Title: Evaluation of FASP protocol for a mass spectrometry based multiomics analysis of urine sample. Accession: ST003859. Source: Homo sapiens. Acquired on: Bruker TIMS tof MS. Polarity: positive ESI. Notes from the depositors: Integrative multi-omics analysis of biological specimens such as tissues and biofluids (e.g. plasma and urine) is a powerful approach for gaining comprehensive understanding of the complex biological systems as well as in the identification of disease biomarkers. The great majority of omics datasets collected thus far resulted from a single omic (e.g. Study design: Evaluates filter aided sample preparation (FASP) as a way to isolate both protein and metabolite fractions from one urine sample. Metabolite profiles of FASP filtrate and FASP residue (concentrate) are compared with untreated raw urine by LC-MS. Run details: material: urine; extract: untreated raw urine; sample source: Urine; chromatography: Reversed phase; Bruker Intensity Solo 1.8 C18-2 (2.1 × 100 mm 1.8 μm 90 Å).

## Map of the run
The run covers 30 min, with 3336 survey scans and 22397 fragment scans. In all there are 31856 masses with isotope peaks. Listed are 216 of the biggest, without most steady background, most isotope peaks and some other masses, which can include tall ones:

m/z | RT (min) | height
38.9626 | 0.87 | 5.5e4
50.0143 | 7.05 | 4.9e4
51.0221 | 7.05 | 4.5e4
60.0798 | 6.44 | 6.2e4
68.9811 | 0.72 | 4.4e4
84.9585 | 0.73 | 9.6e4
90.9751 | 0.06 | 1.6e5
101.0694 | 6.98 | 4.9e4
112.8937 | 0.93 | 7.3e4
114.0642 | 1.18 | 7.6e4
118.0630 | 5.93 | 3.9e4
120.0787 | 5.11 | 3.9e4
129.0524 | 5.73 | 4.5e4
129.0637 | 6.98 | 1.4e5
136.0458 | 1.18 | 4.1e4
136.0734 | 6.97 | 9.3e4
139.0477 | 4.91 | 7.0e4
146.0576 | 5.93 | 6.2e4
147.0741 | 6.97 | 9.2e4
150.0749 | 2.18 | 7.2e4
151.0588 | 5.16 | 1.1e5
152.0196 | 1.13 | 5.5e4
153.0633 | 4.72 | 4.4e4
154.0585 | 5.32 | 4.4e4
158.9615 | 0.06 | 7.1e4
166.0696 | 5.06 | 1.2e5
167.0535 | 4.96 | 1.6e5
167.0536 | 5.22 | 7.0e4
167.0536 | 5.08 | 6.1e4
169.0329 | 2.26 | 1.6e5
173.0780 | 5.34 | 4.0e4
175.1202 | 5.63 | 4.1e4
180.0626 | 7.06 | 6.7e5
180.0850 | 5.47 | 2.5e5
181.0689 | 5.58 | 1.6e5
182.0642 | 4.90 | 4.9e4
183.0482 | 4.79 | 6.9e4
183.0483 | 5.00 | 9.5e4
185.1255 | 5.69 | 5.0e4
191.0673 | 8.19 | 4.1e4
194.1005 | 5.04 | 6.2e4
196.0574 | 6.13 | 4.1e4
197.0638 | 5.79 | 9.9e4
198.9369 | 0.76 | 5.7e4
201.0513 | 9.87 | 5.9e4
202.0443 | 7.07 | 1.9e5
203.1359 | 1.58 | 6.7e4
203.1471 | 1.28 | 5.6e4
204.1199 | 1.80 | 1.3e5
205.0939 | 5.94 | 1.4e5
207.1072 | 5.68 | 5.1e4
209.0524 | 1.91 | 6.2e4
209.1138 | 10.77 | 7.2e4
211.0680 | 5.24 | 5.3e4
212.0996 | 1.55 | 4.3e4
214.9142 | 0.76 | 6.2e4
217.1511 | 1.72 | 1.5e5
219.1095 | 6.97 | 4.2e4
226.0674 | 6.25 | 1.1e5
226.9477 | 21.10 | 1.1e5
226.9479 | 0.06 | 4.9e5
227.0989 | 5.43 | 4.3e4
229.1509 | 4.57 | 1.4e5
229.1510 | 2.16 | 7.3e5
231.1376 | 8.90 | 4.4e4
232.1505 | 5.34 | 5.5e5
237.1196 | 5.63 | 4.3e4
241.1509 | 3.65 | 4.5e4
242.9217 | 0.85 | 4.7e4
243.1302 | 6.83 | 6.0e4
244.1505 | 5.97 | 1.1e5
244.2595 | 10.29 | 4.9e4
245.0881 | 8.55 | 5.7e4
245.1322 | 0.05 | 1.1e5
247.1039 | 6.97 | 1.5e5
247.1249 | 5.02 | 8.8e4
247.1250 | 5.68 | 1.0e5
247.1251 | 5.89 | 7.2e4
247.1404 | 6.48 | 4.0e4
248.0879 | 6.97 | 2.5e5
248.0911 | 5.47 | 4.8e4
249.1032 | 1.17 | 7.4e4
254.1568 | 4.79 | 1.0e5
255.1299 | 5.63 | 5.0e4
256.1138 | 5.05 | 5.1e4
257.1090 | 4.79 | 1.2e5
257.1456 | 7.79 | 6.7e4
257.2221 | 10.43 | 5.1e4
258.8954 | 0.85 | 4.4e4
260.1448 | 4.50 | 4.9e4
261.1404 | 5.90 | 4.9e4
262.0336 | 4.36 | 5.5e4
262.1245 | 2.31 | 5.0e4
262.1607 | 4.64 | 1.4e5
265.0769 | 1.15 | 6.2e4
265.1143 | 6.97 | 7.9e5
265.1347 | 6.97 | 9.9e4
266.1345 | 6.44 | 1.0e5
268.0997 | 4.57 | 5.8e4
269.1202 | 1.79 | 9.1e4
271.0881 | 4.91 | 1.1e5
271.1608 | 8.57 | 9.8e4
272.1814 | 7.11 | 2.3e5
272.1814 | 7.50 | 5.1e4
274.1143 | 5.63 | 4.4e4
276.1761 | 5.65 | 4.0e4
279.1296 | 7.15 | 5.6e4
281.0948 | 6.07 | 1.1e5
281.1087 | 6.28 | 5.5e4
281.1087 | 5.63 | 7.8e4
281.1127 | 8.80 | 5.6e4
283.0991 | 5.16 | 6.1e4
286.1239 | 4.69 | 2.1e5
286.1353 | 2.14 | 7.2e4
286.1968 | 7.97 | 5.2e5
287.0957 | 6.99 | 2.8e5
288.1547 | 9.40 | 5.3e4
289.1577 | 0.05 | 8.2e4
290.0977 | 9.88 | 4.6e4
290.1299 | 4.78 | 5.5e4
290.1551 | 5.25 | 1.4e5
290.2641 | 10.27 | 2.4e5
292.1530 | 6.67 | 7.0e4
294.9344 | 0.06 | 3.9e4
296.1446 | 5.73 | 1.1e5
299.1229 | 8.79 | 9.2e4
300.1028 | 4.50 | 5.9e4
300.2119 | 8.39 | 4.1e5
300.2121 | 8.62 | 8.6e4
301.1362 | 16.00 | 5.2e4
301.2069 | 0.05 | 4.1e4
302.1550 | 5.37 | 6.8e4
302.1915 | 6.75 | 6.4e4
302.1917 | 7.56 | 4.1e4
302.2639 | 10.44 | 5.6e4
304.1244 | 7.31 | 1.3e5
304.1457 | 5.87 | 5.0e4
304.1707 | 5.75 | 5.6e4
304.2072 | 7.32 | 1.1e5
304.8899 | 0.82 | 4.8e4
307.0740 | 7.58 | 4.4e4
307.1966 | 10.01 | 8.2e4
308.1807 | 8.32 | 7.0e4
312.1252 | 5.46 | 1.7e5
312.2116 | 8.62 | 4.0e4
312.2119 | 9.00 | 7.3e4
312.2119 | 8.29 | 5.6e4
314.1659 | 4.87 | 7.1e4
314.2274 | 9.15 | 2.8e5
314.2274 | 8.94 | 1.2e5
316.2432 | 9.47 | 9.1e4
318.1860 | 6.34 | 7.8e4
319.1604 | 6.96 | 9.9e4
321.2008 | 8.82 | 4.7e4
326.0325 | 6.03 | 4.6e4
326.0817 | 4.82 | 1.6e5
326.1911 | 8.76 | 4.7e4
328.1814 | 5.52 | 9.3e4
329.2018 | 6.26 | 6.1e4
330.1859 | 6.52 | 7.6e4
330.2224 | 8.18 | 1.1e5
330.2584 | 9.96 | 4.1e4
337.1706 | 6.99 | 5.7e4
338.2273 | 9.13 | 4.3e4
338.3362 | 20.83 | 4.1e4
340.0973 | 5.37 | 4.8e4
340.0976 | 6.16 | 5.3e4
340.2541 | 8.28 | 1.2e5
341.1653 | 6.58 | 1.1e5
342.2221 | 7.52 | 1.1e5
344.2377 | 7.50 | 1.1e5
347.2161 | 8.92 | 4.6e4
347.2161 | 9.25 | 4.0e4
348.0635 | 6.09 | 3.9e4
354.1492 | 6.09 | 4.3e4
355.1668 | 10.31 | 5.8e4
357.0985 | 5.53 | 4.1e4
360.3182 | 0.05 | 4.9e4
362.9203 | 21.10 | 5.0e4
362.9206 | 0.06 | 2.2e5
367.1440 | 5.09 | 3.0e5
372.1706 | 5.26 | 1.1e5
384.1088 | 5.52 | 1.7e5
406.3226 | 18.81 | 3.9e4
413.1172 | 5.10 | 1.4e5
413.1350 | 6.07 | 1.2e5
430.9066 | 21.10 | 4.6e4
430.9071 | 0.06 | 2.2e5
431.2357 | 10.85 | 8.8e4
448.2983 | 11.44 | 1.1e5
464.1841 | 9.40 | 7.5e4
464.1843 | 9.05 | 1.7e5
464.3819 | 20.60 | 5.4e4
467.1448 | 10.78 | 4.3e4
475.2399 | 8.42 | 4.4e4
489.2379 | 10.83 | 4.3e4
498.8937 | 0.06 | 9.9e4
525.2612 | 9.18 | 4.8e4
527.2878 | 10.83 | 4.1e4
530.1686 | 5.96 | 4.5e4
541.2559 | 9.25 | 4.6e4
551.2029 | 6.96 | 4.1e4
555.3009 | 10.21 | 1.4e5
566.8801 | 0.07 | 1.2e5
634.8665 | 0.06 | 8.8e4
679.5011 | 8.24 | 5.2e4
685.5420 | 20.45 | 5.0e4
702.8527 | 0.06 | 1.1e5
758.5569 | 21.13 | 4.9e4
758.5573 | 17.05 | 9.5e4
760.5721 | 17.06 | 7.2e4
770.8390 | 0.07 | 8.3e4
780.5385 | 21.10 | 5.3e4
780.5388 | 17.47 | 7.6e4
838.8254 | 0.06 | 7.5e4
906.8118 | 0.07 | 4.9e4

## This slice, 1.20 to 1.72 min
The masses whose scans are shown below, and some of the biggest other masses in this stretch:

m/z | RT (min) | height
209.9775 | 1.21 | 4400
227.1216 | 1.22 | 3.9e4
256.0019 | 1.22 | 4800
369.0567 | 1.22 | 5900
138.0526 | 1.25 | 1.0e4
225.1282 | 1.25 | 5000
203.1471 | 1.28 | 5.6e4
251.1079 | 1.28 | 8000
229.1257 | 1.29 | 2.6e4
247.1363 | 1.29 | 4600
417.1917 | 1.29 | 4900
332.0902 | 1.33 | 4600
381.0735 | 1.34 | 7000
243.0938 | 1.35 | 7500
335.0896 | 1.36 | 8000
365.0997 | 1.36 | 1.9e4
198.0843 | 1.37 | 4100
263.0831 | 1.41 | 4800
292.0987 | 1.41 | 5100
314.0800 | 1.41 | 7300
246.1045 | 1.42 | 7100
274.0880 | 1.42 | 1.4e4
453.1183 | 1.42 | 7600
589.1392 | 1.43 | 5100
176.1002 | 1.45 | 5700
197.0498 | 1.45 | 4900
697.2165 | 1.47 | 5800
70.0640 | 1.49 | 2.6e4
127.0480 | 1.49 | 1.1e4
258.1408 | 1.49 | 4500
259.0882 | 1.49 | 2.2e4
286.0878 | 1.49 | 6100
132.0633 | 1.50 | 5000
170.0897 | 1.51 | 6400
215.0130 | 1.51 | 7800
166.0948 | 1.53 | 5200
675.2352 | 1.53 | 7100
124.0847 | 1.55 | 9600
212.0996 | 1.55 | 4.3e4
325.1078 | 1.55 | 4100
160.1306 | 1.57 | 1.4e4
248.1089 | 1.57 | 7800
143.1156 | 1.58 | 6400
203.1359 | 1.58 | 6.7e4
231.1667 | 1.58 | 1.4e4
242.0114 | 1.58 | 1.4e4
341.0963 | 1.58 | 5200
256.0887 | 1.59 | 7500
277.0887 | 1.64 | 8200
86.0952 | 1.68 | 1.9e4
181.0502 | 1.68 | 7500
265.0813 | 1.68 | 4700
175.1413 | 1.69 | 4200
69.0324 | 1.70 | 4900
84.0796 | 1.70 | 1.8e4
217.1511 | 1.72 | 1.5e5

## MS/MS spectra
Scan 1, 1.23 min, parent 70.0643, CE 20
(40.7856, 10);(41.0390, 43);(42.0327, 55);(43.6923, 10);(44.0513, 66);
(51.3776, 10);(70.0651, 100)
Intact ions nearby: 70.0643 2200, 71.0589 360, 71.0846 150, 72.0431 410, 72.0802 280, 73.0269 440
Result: Ion formula C4H8N+; adduct and structure open. A better scan would help confirm this.

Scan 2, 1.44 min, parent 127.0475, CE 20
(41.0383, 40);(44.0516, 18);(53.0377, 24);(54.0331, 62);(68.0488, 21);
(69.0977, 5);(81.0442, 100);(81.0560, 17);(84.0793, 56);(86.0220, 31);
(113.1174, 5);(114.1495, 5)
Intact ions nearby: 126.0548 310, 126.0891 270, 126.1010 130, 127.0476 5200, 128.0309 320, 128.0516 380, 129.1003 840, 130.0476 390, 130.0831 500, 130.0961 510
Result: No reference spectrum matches. Formula: undetermined. Fragments with one fitting formula: 86.0220 C3H4NO2+, 54.0331 C3H4N+.

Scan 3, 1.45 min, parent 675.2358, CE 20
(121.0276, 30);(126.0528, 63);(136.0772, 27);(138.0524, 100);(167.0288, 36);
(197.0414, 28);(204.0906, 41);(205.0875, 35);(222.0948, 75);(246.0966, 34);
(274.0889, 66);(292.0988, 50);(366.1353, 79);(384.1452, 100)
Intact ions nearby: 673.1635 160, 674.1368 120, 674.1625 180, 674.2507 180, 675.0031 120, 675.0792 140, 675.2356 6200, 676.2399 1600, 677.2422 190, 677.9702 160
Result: 6'-SLN, CC(=O)NC1C(O)OC(CO)C(OC2OC(COC3(C(=O)O)CC(O)C(NC(C)=O)C(C(O)C(O)CO)O3)C(O)C(O)C2O)C1O or a close isomer (C25H42N2O19, [M+H]+). Class: Organooxygen compounds.
Chance of each structure for C25H42N2O19 [M+H]+: 6'-SLN, CC(=O)NC1C(O)OC(CO)C(OC2OC(COC3(C(=O)O)CC(O)C(NC(C)=O)C(C(O)C(O)CO)O3)C(O)C(O)C2O)C1O (22%); Adgggg, CC(=O)NC1C(O)CC(OC2C(O)C(CO)OC(OC3C(O)C(CO)OC(O)C3NC(C)=O)C2O)(C(=O)O)OC1C(O)C(O)CO (7%); 3'-SLN, CC(=O)NC1C(O)OC(CO)C(OC2OC(CO)C(O)C(OC3(C(=O)O)CC(O)C(NC(C)=O)C(C(O)C(O)CO)O3)C2O)C1O (4%); not listed (67%)
Peaks: 121.0276 = C7H5O2+; 126.0528 = C6H8NO2+; 138.0524 = C7H8NO2+; 167.0288 = C3H7N2O6+; 222.0948 = C8H16NO6+; 246.0966 = C10H16NO6+; 274.0889 = C11H16NO7+; 292.0988 = C11H18NO8+; 384.1452 = C14H26NO11+

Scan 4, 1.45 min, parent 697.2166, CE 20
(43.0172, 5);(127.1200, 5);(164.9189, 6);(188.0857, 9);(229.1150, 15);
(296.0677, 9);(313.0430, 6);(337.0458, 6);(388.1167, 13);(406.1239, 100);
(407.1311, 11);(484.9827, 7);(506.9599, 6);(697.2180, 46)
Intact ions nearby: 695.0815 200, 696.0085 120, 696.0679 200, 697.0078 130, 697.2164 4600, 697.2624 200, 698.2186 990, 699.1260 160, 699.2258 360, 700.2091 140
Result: Elutes with scan 3, and the two masses fit one molecule, C25H42N2O19, as [M+H]+ there and [M+Na]+ here. So this ion is probably C25H42N2NaO19+.
Chance of each structure for C25H42N2O19 [M+Na]+: 6'-SLN, CC(=O)NC1C(O)OC(CO)C(OC2OC(COC3(C(=O)O)CC(O)C(NC(C)=O)C(C(O)C(O)CO)O3)C(O)C(O)C2O)C1O (10%); CC(=O)NC(C=O)C(O)C(OC1OC(COC2(C(=O)O)CC(O)C(NC(C)=O)C(C(O)C(O)CO)O2)C(O)C(O)C1O)C(O)CO (8%); 3'-SLN, CC(=O)NC1C(O)OC(CO)C(OC2OC(CO)C(O)C(OC3(C(=O)O)CC(O)C(NC(C)=O)C(C(O)C(O)CO)O3)C2O)C1O (7%); beta-Galp-(1->3)-[beta-Neup5Ac-(2->6)]-GalpNAc, CC(=O)NC1C(O)CC(OCC2OC(O)C(NC(C)=O)C(OC3OC(CO)C(O)C(O)C3O)C2O)(C(=O)O)OC1C(O)C(O)CO (4%); CC(=O)NC1C(O)CC(OCC2OC(OC3C(O)C(CO)OC(O)C3NC(C)=O)C(O)C(O)C2O)(C(=O)O)OC1C(O)C(O)CO (4%); not listed (67%)
Peaks: 43.0172 = C2H3O+; 388.1167 = C14H23NNaO10+; 697.2180 = precursor

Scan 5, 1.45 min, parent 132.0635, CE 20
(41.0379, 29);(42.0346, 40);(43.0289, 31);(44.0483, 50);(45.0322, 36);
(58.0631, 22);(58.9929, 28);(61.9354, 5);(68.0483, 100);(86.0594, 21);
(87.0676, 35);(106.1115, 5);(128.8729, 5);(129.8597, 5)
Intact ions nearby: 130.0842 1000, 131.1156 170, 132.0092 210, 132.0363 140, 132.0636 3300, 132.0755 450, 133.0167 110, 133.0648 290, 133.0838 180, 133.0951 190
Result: Ion formula C5H10NO3+; adduct and structure open.
Chance of each structure for C5H9NO3 [M+H]+: 4-hydroxyproline, O=C(O)C1CC(O)CN1 (19%); not listed (81%)
Peaks: 41.0379 = C3H5+ (loss of C2H5NO3); 42.0346 = C2H4N+ (loss of C3H6O3); 44.0483 = C2H6N+ (loss of C3H4O3); 45.0322 = C2H5O+ (loss of C3H5NO2); 58.0631 = C3H8N+ (loss of C2H2O3); 68.0483 = C4H6N+ (loss of CH2O2 + H2O); 86.0594 = C4H8NO+ (loss of CH2O2)

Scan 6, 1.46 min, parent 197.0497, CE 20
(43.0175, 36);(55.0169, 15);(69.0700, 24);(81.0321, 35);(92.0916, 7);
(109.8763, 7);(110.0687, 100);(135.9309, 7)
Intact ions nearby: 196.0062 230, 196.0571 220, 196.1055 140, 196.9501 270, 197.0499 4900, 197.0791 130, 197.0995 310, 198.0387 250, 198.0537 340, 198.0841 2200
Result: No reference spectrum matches. Formula: undetermined. Fragments with one fitting formula: 69.0700 C5H9+, 43.0175 C2H3O+.

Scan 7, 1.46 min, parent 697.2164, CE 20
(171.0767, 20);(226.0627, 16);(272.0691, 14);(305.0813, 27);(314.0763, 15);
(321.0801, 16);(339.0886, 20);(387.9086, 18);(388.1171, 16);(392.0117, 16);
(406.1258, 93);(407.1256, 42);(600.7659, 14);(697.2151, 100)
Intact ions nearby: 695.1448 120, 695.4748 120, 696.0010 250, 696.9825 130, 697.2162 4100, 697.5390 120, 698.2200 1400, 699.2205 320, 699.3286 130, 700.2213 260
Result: Appears at about the same time as scan 3, and together they fit one molecule, C25H42N2O19, as [M+H]+ there and [M+Na]+ here. The ion is then C25H42N2NaO19+.
Chance of each structure for C25H42N2O19 [M+Na]+: Adgggg, CC(=O)NC1C(O)CC(OC2C(O)C(CO)OC(OC3C(O)C(CO)OC(O)C3NC(C)=O)C2O)(C(=O)O)OC1C(O)C(O)CO (13%); CC(=O)NC(C=O)C(O)C(OC1OC(COC2(C(=O)O)CC(O)C(NC(C)=O)C(C(O)C(O)CO)O2)C(O)C(O)C1O)C(O)CO (10%); 3-Sialyl-N-acetyllactosamine, CC(=O)NC1OC(CO)C(OC2OC(CO)C(O)C(OC3(C(=O)O)CC(O)C(NC(C)=O)C(C(O)C(O)CO)O3)C2O)C(O)C1O (7%); CC(=O)NC(C=O)C(O)C(OC1OC(CO)C(O)C(OC2(C(=O)O)CC(O)C(NC(C)=O)C(C(O)C(O)CO)O2)C1O)C(O)CO (7%); not listed (63%)
Peaks: 388.1171 = C14H23NNaO10+; 406.1258 = C14H25NNaO11+

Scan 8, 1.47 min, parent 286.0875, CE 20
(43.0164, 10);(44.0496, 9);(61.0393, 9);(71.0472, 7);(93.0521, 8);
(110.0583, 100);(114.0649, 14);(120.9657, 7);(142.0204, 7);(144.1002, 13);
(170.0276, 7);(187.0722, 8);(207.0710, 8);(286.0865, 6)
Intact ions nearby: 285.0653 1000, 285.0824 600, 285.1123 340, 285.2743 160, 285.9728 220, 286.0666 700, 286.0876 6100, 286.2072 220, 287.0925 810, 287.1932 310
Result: Ion formula probably C12H16NO7+. A better scan would help confirm this.
Chance of each structure for C12H15NO7 [M+H]+: Nc1ccc(OC2OC(C(=O)O)C(O)C(O)C2O)cc1 (15%); Nc1ccccc1OC1OC(C(=O)O)C(O)C(O)C1O (9%); 6-(3-aminophenoxy)-3,4,5-trihydroxyoxane-2-carboxylic acid, Nc1cccc(OC2OC(C(=O)O)C(O)C(O)C2O)c1 (4%); not listed (72%)
Peaks: 43.0164 = C2H3O+; 44.0496 = C2H6N+; 71.0472 = C4H7O+; 110.0583 = C6H8NO+ (loss of C6H8O6); 170.0276 = C3H8NO7+ (loss of C9H8)

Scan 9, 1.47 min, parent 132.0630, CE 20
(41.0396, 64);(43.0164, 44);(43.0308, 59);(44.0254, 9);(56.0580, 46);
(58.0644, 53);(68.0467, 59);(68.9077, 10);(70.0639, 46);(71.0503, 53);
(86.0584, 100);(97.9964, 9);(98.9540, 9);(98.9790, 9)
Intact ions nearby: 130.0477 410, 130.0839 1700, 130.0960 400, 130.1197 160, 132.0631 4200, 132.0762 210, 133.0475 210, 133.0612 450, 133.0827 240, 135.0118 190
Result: Ion formula C5H10NO3+; adduct and structure open. A better scan would help confirm this.
Chance of each structure for C5H9NO3 [M+H]+: 4-hydroxyproline, O=C(O)C1CC(O)CN1 (16%); not listed (84%)
Peaks: 41.0396 = C3H5+ (loss of C2H5NO3); 43.0164 = C2H3O+ (loss of C3H7NO2); 58.0644 = C3H8N+ (loss of C2H2O3); 70.0639 = C4H8N+ (loss of CH2O3); 71.0503 = C4H7O+ (loss of CH3NO2); 86.0584 = C4H8NO+ (loss of CH2O2)

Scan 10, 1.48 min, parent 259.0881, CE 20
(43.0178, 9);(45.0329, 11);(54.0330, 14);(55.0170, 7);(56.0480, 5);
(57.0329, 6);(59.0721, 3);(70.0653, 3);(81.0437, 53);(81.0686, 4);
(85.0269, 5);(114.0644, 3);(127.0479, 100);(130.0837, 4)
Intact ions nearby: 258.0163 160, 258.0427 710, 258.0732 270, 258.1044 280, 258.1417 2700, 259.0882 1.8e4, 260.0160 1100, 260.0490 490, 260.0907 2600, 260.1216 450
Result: Likely formula C10H14N2O6 ([M+H]+, ion C10H15N2O6+).
Chance of each structure for C10H14N2O6 [M+H]+: Imidazoleacetic acid riboside, O=C(O)Cc1cn(C2OC(CO)C(O)C2O)cn1 (12%); O=C(O)Cc1cncn1C1OC(CO)C(O)C1O (3%); not listed (85%)
Peaks: 43.0178 = C2H3O+; 45.0329 = C2H5O+; 54.0330 = C3H4N+; 55.0170 = C3H3O+; 56.0480 = C3H6N+; 57.0329 = C3H5O+; 81.0437 = C4H5N2+ (loss of C6H10O6); 85.0269 = C4H5O2+ (loss of C6H10N2O4); 127.0479 = C5H7N2O2+ (loss of C5H8O4)

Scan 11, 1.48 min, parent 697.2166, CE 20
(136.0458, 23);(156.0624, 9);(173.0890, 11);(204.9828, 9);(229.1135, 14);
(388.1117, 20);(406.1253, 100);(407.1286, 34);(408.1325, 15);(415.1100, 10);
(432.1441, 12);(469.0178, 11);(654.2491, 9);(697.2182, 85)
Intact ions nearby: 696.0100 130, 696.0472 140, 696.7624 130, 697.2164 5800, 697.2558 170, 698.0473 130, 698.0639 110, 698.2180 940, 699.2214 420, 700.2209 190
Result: Appears at about the same time as scan 3, and together they fit one molecule, C25H42N2O19, as [M+H]+ there and [M+Na]+ here. The ion is then C25H42N2NaO19+.
Chance of each structure for C25H42N2O19 [M+Na]+: Adgggg, CC(=O)NC1C(O)CC(OC2C(O)C(CO)OC(OC3C(O)C(CO)OC(O)C3NC(C)=O)C2O)(C(=O)O)OC1C(O)C(O)CO (13%); CC(=O)NC(C=O)C(O)C(OC1OC(COC2(C(=O)O)CC(O)C(NC(C)=O)C(C(O)C(O)CO)O2)C(O)C(O)C1O)C(O)CO (10%); 3-Sialyl-N-acetyllactosamine, CC(=O)NC1OC(CO)C(OC2OC(CO)C(O)C(OC3(C(=O)O)CC(O)C(NC(C)=O)C(C(O)C(O)CO)O3)C2O)C(O)C1O (7%); CC(=O)NC(C=O)C(O)C(OC1OC(CO)C(O)C(OC2(C(=O)O)CC(O)C(NC(C)=O)C(C(O)C(O)CO)O2)C1O)C(O)CO (7%); not listed (63%)
Peaks: 156.0624 = C5H11NNaO3+; 173.0890 = C5H14N2NaO3+; 229.1135 = C8H18N2NaO4+; 406.1253 = C14H25NNaO11+; 469.0178 = C11H14N2NaO17+; 697.2182 = precursor

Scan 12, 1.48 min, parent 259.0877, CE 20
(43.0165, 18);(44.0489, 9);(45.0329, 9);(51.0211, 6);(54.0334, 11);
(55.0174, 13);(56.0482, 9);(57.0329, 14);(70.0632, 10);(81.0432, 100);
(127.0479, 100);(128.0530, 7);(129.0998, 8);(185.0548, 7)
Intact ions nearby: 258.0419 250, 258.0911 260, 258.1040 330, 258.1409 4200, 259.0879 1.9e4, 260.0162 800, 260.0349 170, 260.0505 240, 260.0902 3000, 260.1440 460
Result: Likely formula C10H14N2O6 ([M+H]+, ion C10H15N2O6+).
Chance of each structure for C10H14N2O6 [M+H]+: Imidazoleacetic acid riboside, O=C(O)Cc1cn(C2OC(CO)C(O)C2O)cn1 (12%); O=C(O)Cc1cncn1C1OC(CO)C(O)C1O (3%); not listed (85%)
Peaks: 43.0165 = C2H3O+; 44.0489 = C2H6N+; 45.0329 = C2H5O+; 51.0211 = C4H3+; 54.0334 = C3H4N+; 55.0174 = C3H3O+; 56.0482 = C3H6N+; 57.0329 = C3H5O+; 70.0632 = C4H8N+ (loss of C6H7NO6); 81.0432 = C4H5N2+ (loss of C6H10O6); 127.0479 = C5H7N2O2+ (loss of C5H8O4); 129.0998 = C6H13N2O+ (loss of C4H2O5); 185.0548 = C7H9N2O4+ (loss of C3H6O2)

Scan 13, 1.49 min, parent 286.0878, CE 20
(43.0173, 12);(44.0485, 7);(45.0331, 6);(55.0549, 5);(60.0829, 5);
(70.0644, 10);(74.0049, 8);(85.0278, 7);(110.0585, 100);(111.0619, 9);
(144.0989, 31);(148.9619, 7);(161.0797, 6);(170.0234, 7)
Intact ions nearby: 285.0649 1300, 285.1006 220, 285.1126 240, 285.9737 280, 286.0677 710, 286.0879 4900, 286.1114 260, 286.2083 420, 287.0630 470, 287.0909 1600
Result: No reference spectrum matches. Formula: undetermined. Mass differences fit C6H8O6 to 110.0585. Fragments with one fitting formula: 70.0644 C4H8N+, 55.0549 C4H7+, 45.0331 C2H5O+, 44.0485 C2H6N+, 43.0173 C2H3O+.

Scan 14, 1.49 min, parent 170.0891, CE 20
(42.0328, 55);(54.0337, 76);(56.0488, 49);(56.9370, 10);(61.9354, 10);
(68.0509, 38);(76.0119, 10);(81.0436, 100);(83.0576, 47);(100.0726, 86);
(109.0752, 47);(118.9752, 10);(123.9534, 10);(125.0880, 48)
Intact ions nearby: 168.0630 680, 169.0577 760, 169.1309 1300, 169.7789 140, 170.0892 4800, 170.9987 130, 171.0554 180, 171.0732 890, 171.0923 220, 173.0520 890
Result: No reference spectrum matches. Formula: undetermined. Fragments with one fitting formula: 56.0488 C3H6N+, 42.0328 C2H4N+.

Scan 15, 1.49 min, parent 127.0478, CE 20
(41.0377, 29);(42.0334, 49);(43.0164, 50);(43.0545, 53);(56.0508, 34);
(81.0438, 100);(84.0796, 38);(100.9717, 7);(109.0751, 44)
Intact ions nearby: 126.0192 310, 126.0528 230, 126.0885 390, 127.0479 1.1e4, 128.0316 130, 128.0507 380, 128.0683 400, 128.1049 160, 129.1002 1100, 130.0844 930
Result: Comes out with scan 10, which has this ion among its fragments, so it may be a piece formed before the scan. From this scan alone: Ion formula C5H7N2O2+; adduct and structure open. May be an in-source fragment.
Peaks: 41.0377 = C3H5+ (loss of C2H2N2O2); 42.0334 = C2H4N+ (loss of C3H3NO2); 43.0164 = C2H3O+ (loss of C3H4N2O); 43.0545 = C3H7+ (loss of C2N2O2); 56.0508 = C3H6N+ (loss of C2HNO2); 81.0438 = C4H5N2+ (loss of CH2O2)

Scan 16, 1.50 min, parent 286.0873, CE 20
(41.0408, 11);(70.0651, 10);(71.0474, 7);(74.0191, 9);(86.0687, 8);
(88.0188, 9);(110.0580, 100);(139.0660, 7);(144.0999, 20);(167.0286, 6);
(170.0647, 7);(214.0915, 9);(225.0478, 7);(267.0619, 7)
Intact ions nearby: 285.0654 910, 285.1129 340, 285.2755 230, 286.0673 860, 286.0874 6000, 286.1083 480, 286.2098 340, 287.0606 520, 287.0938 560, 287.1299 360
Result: Ion formula probably C12H16NO7+. A better scan would help confirm this.
Chance of each structure for C12H15NO7 [M+H]+: Nc1ccc(OC2OC(C(=O)O)C(O)C(O)C2O)cc1 (15%); Nc1ccccc1OC1OC(C(=O)O)C(O)C(O)C1O (9%); 6-(3-aminophenoxy)-3,4,5-trihydroxyoxane-2-carboxylic acid, Nc1cccc(OC2OC(C(=O)O)C(O)C(O)C2O)c1 (4%); not listed (72%)
Peaks: 70.0651 = C4H8N+; 71.0474 = C4H7O+; 110.0580 = C6H8NO+ (loss of C6H8O6); 170.0647 = C4H12NO6+ (loss of C8H4O)

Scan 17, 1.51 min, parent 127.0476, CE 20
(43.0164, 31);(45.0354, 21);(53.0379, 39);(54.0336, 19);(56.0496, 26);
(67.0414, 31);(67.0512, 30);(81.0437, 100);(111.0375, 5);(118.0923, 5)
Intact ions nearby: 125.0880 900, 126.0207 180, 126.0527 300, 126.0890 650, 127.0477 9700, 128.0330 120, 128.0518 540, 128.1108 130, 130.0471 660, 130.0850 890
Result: Elutes with scan 10, which has this ion among its fragments, so it may be a piece broken off in the ion source. Without that clue: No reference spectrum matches. Formula: undetermined. Mass differences fit CH2O2 to 81.0437. Fragments with one fitting formula: 56.0496 C3H6N+, 43.0164 C2H3O+.

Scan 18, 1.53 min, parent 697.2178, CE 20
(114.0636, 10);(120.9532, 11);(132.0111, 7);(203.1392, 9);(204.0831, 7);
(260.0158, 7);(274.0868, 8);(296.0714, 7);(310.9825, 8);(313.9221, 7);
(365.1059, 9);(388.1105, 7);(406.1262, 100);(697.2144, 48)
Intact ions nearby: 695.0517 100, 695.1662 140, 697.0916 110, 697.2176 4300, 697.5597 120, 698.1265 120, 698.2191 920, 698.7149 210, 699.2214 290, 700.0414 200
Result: Comes out with scan 3, and together they fit one molecule, C25H42N2O19, as [M+H]+ there and [M+Na]+ here. The ion is then C25H42N2NaO19+.
Peaks: 204.0831 = C6H15NNaO5+; 406.1262 = C14H25NNaO11+

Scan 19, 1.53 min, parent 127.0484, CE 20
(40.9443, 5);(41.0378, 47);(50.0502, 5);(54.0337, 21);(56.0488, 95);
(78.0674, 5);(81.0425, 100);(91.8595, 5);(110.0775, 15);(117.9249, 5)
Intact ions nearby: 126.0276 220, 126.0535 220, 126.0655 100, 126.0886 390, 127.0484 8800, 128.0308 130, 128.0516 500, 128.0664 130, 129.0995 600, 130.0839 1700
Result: Elutes with scan 10, which has this ion among its fragments, so it may be a piece broken off in the ion source. Going by this scan only: Ion formula probably C5H7N2O2+.
Peaks: 41.0378 = C3H5+ (loss of C2H2N2O2); 54.0337 = C3H4N+ (loss of C2H3NO2); 56.0488 = C3H6N+ (loss of C2HNO2); 81.0425 = C4H5N2+ (loss of CH2O2)

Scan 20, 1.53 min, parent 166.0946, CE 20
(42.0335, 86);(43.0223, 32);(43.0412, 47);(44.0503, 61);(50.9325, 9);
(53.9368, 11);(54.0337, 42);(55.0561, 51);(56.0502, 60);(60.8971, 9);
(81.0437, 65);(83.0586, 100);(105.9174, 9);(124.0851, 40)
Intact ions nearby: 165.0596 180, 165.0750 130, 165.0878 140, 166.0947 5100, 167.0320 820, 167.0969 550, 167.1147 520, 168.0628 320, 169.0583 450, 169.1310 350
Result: Ion formula probably C8H12N3O+. A better scan would help confirm this.
Peaks: 42.0335 = C2H4N+ (loss of C6H8N2O); 44.0503 = C2H6N+ (loss of C6H6N2O); 54.0337 = C3H4N+ (loss of C5H8N2O); 56.0502 = C3H6N+ (loss of C5H6N2O); 81.0437 = C4H5N2+ (loss of C4H7NO); 83.0586 = C4H7N2+ (loss of C4H5NO); 124.0851 = C6H10N3+ (loss of C2H2O)

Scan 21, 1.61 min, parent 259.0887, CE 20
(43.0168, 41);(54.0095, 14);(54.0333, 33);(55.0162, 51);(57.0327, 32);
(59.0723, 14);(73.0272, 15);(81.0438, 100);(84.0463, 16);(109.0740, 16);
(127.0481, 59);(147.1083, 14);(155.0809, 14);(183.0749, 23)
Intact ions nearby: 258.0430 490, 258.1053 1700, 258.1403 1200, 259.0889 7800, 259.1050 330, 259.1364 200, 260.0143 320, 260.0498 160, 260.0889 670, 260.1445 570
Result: Likely formula C10H14N2O6 ([M+H]+, ion C10H15N2O6+). A better scan would help confirm this.
Chance of each structure for C10H14N2O6 [M+H]+: Imidazoleacetic acid riboside, O=C(O)Cc1cn(C2OC(CO)C(O)C2O)cn1 (11%); O=C(O)Cc1cncn1C1OC(CO)C(O)C1O (3%); not listed (86%)
Peaks: 43.0168 = C2H3O+; 54.0333 = C3H4N+; 55.0162 = C3H3O+; 57.0327 = C3H5O+; 73.0272 = C3H5O2+ (loss of C7H10N2O4); 81.0438 = C4H5N2+ (loss of C6H10O6); 109.0740 = C6H9N2+ (loss of C4H6O6); 127.0481 = C5H7N2O2+ (loss of C5H8O4); 155.0809 = C7H11N2O2+ (loss of C3H4O4); 183.0749 = C8H11N2O3+ (loss of C2H4O3)

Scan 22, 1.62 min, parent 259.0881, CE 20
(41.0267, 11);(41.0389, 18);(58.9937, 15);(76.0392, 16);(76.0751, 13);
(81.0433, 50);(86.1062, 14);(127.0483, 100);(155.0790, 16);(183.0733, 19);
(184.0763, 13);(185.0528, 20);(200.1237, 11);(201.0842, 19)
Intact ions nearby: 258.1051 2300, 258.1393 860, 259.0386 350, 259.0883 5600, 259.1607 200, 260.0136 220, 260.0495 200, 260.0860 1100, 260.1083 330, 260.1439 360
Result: Likely formula C10H14N2O6 ([M+H]+, ion C10H15N2O6+). A better scan would help confirm this.
Chance of each structure for C10H14N2O6 [M+H]+: Imidazoleacetic acid riboside, O=C(O)Cc1cn(C2OC(CO)C(O)C2O)cn1 (10%); O=C(O)Cc1cncn1C1OC(CO)C(O)C1O (3%); not listed (87%)
Peaks: 41.0389 = C3H5+; 76.0392 = C2H6NO2+ (loss of C8H9NO4); 76.0751 = C3H10NO+ (loss of C7H5NO5); 81.0433 = C4H5N2+ (loss of C6H10O6); 127.0483 = C5H7N2O2+ (loss of C5H8O4); 155.0790 = C7H11N2O2+ (loss of C3H4O4); 185.0528 = C7H9N2O4+ (loss of C3H6O2); 201.0842 = C8H13N2O4+ (loss of C2H2O2)

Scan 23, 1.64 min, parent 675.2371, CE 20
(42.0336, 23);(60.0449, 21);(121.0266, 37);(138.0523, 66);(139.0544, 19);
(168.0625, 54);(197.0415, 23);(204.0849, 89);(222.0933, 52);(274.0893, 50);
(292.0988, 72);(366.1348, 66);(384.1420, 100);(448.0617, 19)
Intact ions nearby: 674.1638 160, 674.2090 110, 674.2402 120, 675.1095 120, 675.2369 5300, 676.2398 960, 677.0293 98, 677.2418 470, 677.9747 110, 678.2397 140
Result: Likely 6'-SLN, CC(=O)NC1C(O)OC(CO)C(OC2OC(COC3(C(=O)O)CC(O)C(NC(C)=O)C(C(O)C(O)CO)O3)C(O)C(O)C2O)C1O or a close isomer (C25H42N2O19, [M+H]+). Class: Organooxygen compounds.
Chance of each structure for C25H42N2O19 [M+H]+: 6'-SLN, CC(=O)NC1C(O)OC(CO)C(OC2OC(COC3(C(=O)O)CC(O)C(NC(C)=O)C(C(O)C(O)CO)O3)C(O)C(O)C2O)C1O (22%); Adgggg, CC(=O)NC1C(O)CC(OC2C(O)C(CO)OC(OC3C(O)C(CO)OC(O)C3NC(C)=O)C2O)(C(=O)O)OC1C(O)C(O)CO (8%); beta-Galp-(1->3)-[beta-Neup5Ac-(2->6)]-GalpNAc, CC(=O)NC1C(O)CC(OCC2OC(O)C(NC(C)=O)C(OC3OC(CO)C(O)C(O)C3O)C2O)(C(=O)O)OC1C(O)C(O)CO (4%); CC(=O)NC1C(O)OC(COC2(C(=O)O)CC(O)C(NC(C)=O)C(C(O)C(O)CO)O2)C(OC2OC(CO)C(O)C(O)C2O)C1O (3%); not listed (63%)
Peaks: 42.0336 = C2H4N+; 60.0449 = C2H6NO+; 121.0266 = C7H5O2+; 204.0849 = C8H14NO5+; 274.0893 = C11H16NO7+

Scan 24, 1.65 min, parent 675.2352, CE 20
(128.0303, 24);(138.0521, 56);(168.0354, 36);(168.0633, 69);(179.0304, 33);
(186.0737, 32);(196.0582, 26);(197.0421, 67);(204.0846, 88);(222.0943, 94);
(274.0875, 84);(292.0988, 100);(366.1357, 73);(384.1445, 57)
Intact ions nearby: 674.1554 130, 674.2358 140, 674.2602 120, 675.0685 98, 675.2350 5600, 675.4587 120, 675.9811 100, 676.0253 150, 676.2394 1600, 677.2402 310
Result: 6'-SLN, CC(=O)NC1C(O)OC(CO)C(OC2OC(COC3(C(=O)O)CC(O)C(NC(C)=O)C(C(O)C(O)CO)O3)C(O)C(O)C2O)C1O or a close isomer (C25H42N2O19, [M+H]+). Class: Organooxygen compounds.
Chance of each structure for C25H42N2O19 [M+H]+: 6'-SLN, CC(=O)NC1C(O)OC(CO)C(OC2OC(COC3(C(=O)O)CC(O)C(NC(C)=O)C(C(O)C(O)CO)O3)C(O)C(O)C2O)C1O (22%); Adgggg, CC(=O)NC1C(O)CC(OC2C(O)C(CO)OC(OC3C(O)C(CO)OC(O)C3NC(C)=O)C2O)(C(=O)O)OC1C(O)C(O)CO (8%); 3'-SLN, CC(=O)NC1C(O)OC(CO)C(OC2OC(CO)C(O)C(OC3(C(=O)O)CC(O)C(NC(C)=O)C(C(O)C(O)CO)O3)C2O)C1O (5%); beta-Galp-(1->3)-[beta-Neup5Ac-(2->6)]-GalpNAc, CC(=O)NC1C(O)CC(OCC2OC(O)C(NC(C)=O)C(OC3OC(CO)C(O)C(O)C3O)C2O)(C(=O)O)OC1C(O)C(O)CO (3%); not listed (62%)
Peaks: 168.0633 = C8H10NO3+; 179.0304 = C4H7N2O6+; 186.0737 = C8H12NO4+; 196.0582 = C9H10NO4+; 197.0421 = C9H9O5+; 204.0846 = C8H14NO5+; 222.0943 = C8H16NO6+; 384.1445 = C14H26NO11+

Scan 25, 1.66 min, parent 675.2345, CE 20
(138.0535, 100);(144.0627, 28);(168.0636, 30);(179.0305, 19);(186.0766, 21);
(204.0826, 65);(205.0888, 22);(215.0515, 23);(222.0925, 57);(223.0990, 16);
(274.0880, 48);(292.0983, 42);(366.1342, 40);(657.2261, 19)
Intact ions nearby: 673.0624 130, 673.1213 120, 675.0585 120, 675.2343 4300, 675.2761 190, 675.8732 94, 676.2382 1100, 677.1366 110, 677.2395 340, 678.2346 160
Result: Likely 6'-SLN, CC(=O)NC1C(O)OC(CO)C(OC2OC(COC3(C(=O)O)CC(O)C(NC(C)=O)C(C(O)C(O)CO)O3)C(O)C(O)C2O)C1O or a close isomer (C25H42N2O19, [M+H]+).
Chance of each structure for C25H42N2O19 [M+H]+: 6'-SLN, CC(=O)NC1C(O)OC(CO)C(OC2OC(COC3(C(=O)O)CC(O)C(NC(C)=O)C(C(O)C(O)CO)O3)C(O)C(O)C2O)C1O (18%); Adgggg, CC(=O)NC1C(O)CC(OC2C(O)C(CO)OC(OC3C(O)C(CO)OC(O)C3NC(C)=O)C2O)(C(=O)O)OC1C(O)C(O)CO (10%); 3'-SLN, CC(=O)NC1C(O)OC(CO)C(OC2OC(CO)C(O)C(OC3(C(=O)O)CC(O)C(NC(C)=O)C(C(O)C(O)CO)O3)C2O)C1O (3%); not listed (69%)
Peaks: 138.0535 = C7H8NO2+; 168.0636 = C8H10NO3+; 179.0305 = C4H7N2O6+; 186.0766 = C8H12NO4+; 222.0925 = C15H12NO+; 657.2261 = C25H41N2O18+ (loss of H2O)

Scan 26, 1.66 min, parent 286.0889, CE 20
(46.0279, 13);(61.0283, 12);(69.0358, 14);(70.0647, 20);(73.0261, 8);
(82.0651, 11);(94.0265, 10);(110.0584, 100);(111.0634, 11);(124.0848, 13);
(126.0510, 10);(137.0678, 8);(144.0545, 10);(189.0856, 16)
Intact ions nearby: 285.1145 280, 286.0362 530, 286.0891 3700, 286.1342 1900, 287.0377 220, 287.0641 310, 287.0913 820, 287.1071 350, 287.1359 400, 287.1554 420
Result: Ion formula probably C12H16NO7+. A better scan would help confirm this.
Chance of each structure for C12H15NO7 [M+H]+: Nc1ccc(OC2OC(C(=O)O)C(O)C(O)C2O)cc1 (15%); Nc1ccccc1OC1OC(C(=O)O)C(O)C(O)C1O (7%); not listed (78%)
Peaks: 46.0279 = CH4NO+; 61.0283 = C2H5O2+; 70.0647 = C4H8N+; 82.0651 = C5H8N+; 94.0265 = C5H4NO+ (loss of C7H12O6); 110.0584 = C6H8NO+ (loss of C6H8O6)

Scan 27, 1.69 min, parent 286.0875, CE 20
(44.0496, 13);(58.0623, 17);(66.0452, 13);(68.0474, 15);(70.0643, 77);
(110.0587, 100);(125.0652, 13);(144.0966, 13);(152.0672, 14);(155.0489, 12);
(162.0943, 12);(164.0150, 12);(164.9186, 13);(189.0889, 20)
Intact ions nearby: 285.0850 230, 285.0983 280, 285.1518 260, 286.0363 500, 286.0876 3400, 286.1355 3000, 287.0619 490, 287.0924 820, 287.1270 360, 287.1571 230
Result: Ion formula probably C12H16NO7+. A better scan would help confirm this. The spectrum may be mixed.
Chance of each structure for C12H15NO7 [M+H]+: Nc1ccc(OC2OC(C(=O)O)C(O)C(O)C2O)cc1 (15%); Nc1ccccc1OC1OC(C(=O)O)C(O)C(O)C1O (7%); not listed (78%)
Peaks: 44.0496 = C2H6N+; 68.0474 = C4H6N+; 70.0643 = C4H8N+; 110.0587 = C6H8NO+ (loss of C6H8O6); 155.0489 = C11H7O+

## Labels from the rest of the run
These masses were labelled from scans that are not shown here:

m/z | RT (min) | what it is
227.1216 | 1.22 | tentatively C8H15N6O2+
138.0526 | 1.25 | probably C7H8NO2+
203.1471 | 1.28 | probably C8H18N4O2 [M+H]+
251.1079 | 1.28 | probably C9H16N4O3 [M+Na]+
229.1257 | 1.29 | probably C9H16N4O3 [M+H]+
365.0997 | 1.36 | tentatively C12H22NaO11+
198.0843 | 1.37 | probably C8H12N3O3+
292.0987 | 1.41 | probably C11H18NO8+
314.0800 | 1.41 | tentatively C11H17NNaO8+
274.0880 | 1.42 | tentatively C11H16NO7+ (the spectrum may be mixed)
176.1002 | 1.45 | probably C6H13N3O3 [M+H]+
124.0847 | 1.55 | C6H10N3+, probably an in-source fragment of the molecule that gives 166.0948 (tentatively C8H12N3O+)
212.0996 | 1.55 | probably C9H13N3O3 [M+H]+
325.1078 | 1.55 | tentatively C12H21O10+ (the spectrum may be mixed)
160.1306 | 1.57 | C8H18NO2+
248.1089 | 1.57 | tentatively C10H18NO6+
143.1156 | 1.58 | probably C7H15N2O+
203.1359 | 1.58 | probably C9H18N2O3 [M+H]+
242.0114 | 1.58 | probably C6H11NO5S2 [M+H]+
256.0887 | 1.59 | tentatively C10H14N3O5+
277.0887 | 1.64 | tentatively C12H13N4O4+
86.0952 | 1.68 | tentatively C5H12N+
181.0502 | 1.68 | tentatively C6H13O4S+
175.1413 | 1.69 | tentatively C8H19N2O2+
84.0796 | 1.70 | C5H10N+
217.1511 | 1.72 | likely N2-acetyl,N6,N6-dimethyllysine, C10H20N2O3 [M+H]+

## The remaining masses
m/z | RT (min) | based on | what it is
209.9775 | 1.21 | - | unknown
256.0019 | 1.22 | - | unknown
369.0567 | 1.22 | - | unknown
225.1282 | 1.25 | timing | probably [M+Na]+ of the molecule that gives 203.1471 (C8H18N4O2)
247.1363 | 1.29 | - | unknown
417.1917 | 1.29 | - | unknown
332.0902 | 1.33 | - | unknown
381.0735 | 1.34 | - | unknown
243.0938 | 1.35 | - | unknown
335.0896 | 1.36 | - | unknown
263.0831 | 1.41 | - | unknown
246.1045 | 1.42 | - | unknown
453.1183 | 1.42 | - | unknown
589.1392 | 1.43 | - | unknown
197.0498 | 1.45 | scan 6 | unknown
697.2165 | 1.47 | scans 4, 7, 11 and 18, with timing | probably [M+Na]+ of the molecule that gives 675.2352 (6'-SLN or an isomer)
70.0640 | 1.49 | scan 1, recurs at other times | probably C4H8N+ (perhaps background, or a peak's tail)
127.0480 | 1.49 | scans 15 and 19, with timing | C5H7N2O2+, probably an in-source fragment of the molecule that gives 259.0882 (C10H14N2O6)
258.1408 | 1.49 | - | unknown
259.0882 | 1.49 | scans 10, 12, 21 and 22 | probably C10H14N2O6 [M+H]+
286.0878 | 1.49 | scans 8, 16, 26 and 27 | tentatively C12H16NO7+
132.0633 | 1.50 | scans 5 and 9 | C5H10NO3+
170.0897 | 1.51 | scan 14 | unknown
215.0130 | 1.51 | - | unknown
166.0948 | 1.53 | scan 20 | tentatively C8H12N3O+
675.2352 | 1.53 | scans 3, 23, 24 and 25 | 6'-SLN or an isomer, C25H42N2O19 [M+H]+
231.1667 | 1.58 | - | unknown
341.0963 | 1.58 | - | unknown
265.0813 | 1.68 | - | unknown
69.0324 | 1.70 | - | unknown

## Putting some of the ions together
- At 1.28 min, 2 masses probably come from one molecule, C8H18N4O2: 203.1471 [M+H]+ and 225.1282 [M+Na]+.
- At 1.49 min, 2 masses probably come from one molecule, C10H14N2O6: 259.0882 [M+H]+ and 127.0480 fragment.
- At 1.53 min, 2 masses probably come from one molecule, 6'-SLN or an isomer (C25H42N2O19): 675.2352 [M+H]+ and 697.2165 [M+Na]+.